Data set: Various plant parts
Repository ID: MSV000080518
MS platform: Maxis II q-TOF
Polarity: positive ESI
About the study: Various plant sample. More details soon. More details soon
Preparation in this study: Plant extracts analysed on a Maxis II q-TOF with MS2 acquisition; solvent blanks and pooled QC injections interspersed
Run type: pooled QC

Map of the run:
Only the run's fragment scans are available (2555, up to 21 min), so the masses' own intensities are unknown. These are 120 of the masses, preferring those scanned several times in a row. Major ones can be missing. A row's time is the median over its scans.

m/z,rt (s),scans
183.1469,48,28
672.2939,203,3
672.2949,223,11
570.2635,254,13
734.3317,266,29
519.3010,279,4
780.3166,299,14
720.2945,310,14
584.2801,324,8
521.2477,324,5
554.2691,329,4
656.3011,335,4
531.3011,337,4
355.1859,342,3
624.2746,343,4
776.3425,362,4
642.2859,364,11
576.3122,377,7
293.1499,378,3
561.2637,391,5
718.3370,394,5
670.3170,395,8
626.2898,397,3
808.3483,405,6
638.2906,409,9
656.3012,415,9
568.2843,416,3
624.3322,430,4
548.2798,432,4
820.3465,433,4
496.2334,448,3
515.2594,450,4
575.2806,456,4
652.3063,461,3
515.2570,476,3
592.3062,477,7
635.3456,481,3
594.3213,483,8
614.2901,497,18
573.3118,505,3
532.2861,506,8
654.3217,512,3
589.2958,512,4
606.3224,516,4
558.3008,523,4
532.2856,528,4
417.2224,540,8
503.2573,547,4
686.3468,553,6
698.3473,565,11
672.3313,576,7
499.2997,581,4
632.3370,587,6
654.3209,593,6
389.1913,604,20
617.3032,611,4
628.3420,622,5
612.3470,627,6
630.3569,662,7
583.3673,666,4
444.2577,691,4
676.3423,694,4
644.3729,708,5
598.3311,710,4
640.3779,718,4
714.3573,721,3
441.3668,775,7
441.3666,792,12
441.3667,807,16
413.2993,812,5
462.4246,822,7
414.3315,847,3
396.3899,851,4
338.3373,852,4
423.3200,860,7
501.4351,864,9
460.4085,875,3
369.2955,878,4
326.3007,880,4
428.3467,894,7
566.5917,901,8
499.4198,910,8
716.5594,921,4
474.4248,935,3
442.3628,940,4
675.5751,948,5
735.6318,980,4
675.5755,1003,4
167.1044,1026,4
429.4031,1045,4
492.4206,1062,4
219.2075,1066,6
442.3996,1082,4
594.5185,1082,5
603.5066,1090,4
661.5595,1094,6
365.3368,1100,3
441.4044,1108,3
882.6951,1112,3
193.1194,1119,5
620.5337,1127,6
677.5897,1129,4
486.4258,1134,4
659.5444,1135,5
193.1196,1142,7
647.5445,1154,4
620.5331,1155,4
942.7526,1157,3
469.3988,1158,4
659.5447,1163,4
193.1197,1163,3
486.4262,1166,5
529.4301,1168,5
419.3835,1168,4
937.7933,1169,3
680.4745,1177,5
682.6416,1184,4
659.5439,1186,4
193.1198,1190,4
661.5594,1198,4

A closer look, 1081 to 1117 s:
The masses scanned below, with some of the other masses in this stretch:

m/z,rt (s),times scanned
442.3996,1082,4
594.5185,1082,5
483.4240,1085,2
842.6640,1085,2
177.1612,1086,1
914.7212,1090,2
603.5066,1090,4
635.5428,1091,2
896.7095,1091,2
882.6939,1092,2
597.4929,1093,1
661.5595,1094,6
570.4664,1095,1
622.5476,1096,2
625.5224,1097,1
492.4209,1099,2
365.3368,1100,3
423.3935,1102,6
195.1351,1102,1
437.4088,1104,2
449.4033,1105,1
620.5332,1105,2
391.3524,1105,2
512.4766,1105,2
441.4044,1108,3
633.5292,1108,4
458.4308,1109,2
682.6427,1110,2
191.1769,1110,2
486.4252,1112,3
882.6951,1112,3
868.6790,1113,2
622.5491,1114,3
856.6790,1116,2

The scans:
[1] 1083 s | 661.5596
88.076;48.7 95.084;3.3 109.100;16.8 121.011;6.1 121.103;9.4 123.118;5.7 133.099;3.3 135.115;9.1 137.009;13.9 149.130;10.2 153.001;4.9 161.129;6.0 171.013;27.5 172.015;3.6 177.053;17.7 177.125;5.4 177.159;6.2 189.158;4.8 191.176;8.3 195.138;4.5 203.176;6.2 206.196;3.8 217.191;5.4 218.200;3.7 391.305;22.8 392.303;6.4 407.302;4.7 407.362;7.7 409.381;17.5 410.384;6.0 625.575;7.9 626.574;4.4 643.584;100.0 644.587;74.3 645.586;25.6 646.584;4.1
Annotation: By mass alone: 123.118 C9H15+, 88.076 C4H10NO+. No confident formula. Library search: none.

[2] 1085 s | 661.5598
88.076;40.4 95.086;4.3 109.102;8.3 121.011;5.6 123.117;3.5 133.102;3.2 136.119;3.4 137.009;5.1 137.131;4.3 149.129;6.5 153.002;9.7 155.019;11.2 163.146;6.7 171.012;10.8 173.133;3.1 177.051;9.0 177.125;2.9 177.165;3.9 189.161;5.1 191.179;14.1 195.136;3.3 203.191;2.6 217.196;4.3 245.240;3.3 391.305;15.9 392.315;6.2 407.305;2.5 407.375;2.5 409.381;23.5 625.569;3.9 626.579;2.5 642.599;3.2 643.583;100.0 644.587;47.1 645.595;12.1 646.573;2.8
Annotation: By mass alone: 109.102 C8H13+, 88.076 C4H10NO+. No confident formula. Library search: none.

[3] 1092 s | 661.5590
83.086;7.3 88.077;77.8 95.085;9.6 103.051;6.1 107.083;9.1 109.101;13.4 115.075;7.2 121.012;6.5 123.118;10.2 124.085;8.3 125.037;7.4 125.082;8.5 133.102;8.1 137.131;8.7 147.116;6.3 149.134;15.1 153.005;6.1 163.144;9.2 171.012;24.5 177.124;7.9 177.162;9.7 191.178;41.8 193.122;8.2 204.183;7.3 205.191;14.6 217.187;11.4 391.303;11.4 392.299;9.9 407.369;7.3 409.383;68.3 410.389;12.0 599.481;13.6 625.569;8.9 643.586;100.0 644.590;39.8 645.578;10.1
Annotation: By mass alone: 149.134 C11H17+, 123.118 C9H15+, 88.077 C4H10NO+, 83.086 C6H11+. No confident formula. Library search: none.

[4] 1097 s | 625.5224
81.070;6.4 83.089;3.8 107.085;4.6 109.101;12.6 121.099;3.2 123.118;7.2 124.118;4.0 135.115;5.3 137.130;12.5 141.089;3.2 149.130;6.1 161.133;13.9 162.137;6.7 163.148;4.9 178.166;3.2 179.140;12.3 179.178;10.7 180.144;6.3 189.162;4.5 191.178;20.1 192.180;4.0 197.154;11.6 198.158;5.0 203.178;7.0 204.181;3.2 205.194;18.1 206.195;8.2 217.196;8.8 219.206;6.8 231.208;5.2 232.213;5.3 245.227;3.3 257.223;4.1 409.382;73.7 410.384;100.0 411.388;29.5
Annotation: By mass alone: 123.118 C9H15+, 81.070 C6H9+. No confident formula. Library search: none.

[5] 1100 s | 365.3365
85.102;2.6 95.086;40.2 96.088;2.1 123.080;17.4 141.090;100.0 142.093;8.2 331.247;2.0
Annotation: Likely formula C24H44O2 ([M+H]+, ion C24H45O2+).

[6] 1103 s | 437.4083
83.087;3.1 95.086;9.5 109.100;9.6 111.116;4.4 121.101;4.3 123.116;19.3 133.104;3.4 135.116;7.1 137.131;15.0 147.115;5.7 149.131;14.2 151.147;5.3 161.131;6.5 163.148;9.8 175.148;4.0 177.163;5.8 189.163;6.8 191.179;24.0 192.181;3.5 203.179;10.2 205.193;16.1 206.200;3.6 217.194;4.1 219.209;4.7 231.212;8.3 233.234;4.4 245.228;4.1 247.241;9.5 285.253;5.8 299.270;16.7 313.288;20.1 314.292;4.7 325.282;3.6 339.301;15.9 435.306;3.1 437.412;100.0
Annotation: By mass alone: 111.116 C8H15+, 83.087 C6H11+. Formula candidates: C27H53N2O2+, score 0.31. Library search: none.

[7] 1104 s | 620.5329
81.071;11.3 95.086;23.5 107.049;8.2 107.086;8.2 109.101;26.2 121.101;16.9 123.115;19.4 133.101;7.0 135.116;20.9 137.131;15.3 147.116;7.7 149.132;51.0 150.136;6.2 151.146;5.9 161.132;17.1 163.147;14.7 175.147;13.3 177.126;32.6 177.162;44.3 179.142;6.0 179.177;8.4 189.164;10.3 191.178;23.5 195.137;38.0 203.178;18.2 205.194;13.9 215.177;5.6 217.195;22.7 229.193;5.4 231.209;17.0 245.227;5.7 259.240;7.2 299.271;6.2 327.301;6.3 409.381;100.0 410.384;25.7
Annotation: By mass alone: 107.086 C8H11+, 81.071 C6H9+. Formula candidates: C42H70NO2+, score 0.09. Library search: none.

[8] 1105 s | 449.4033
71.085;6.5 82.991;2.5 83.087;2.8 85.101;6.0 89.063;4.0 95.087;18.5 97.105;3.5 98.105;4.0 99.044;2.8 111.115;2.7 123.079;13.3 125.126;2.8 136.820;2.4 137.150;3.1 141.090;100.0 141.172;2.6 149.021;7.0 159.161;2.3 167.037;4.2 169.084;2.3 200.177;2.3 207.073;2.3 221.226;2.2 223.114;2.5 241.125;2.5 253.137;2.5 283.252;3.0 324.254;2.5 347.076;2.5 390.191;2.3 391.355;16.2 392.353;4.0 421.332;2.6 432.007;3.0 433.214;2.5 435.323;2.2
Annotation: By mass alone: 95.087 C7H11+, 85.101 C6H13+, 71.085 C5H11+. Formula candidates: C29H53O3+, score 0.21. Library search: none.

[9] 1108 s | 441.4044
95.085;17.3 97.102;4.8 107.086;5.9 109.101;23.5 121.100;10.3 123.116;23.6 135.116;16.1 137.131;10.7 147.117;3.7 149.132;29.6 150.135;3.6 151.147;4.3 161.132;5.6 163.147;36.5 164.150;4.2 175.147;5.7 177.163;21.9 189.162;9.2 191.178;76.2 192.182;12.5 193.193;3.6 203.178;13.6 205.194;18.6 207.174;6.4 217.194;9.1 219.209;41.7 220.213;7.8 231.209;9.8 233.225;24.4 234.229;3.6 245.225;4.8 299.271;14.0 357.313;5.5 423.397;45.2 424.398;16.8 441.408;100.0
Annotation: Mass differences fit H2O to 423.397. Likely formula C31H52O ([M+H]+, ion C31H53O+). A better scan would help confirm this.

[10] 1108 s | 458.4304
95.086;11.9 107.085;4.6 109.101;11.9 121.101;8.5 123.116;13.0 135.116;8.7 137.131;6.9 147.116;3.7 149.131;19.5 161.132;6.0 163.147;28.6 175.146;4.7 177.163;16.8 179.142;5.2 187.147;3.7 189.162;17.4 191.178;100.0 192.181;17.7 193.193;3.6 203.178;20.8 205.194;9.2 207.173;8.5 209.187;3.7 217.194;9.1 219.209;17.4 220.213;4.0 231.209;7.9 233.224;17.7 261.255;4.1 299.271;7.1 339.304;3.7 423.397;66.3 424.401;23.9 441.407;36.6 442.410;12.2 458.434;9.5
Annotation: Elutes with scan 9, and together they fit one molecule, C31H52O, as [M+H]+ there and [M+NH4]+ here. That would make the ion C31H56NO+.

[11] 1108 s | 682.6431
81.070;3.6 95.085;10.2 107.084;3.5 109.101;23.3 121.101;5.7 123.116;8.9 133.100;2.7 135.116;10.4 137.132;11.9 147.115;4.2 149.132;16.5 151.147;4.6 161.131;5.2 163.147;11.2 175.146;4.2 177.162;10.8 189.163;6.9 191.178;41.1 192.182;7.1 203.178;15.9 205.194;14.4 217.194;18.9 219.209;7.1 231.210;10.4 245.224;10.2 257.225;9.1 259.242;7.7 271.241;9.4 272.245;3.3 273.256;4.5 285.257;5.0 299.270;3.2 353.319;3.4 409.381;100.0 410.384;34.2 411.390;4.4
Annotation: Likely formula C46H80O2 ([M+NH4]+, ion C46H84NO2+). A better scan would help confirm this.

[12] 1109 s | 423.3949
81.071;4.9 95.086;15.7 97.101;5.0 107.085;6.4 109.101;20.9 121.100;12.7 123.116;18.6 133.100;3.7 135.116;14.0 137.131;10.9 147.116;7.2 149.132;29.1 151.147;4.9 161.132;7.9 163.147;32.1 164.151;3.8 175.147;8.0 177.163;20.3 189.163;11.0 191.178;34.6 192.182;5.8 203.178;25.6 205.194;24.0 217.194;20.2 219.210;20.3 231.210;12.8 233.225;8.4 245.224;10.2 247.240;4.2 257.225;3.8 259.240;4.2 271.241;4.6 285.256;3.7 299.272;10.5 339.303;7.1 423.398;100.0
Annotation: Ion formula probably C31H51+. A better scan would help confirm this.

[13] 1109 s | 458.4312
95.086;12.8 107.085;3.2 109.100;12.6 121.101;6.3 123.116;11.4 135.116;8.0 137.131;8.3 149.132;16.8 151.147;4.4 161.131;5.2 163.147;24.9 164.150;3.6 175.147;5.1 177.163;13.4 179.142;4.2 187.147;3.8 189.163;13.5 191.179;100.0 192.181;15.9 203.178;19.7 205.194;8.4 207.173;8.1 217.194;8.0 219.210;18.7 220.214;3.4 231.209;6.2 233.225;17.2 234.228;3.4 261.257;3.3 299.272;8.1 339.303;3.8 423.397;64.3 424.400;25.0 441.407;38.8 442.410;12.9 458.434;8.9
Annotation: Comes out with scan 9, and together they fit one molecule, C31H52O, as [M+H]+ there and [M+NH4]+ here. The ion is then C31H56NO+.

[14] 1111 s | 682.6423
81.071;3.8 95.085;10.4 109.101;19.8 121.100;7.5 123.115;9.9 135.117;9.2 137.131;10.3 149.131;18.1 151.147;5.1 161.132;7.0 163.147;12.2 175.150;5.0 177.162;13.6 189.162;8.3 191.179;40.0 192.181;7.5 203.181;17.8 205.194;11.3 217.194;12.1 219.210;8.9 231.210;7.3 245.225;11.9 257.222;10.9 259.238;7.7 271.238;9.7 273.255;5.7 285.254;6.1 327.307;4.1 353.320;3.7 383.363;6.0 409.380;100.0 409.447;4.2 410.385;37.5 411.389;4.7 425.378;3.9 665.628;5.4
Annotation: Ion formula probably C46H84NO2+. A better scan would help confirm this.

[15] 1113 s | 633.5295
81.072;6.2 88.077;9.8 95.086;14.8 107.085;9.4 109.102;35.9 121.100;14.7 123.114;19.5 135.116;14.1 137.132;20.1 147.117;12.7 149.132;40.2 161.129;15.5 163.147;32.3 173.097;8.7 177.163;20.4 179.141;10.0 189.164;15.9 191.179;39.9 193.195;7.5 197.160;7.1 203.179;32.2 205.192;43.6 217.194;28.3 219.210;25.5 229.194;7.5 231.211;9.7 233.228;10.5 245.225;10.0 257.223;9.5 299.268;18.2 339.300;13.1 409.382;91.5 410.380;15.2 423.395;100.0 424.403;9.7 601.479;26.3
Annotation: By mass alone: 109.102 C8H13+, 95.086 C7H11+, 88.077 C4H10NO+. No confident formula. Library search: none.

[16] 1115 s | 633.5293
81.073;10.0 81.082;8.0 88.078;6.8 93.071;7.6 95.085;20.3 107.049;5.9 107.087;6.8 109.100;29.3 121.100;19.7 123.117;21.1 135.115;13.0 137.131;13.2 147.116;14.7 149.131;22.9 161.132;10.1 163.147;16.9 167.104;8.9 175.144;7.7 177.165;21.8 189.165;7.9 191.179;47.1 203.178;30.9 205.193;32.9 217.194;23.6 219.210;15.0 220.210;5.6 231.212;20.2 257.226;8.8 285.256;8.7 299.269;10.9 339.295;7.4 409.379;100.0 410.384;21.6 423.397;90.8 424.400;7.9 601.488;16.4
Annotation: By mass alone: 123.117 C9H15+, 107.087 C8H11+, 93.071 C7H9+. No confident formula. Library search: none.

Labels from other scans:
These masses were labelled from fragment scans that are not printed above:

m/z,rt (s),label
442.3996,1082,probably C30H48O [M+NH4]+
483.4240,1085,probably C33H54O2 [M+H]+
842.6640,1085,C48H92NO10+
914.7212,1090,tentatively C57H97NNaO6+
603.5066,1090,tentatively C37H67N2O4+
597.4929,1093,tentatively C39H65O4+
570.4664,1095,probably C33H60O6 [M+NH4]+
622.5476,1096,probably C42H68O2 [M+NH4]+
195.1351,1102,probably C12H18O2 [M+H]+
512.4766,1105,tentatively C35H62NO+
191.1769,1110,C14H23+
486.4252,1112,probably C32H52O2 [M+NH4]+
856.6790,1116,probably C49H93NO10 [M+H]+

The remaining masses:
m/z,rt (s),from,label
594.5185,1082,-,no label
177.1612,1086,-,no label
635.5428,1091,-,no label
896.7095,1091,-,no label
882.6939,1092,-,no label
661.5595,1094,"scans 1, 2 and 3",no label
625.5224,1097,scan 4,no label
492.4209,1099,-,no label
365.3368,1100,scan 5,probably C24H44O2 [M+H]+
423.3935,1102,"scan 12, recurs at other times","tentatively C31H51+ (perhaps background, or a peak's tail)"
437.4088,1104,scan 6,no label
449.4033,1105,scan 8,no label
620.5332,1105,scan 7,no label
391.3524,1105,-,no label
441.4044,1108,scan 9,probably C31H52O [M+H]+
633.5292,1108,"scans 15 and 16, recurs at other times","no label (perhaps background, or a peak's tail)"
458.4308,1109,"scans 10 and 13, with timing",probably [M+NH4]+ of the molecule that gives 441.4044 (C31H52O)
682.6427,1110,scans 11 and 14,probably C46H80O2 [M+NH4]+
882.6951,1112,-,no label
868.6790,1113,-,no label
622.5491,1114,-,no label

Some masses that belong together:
- At 1108 s, 2 masses probably come from one molecule, C31H52O: 441.4044 [M+H]+ and 458.4308 [M+NH4]+.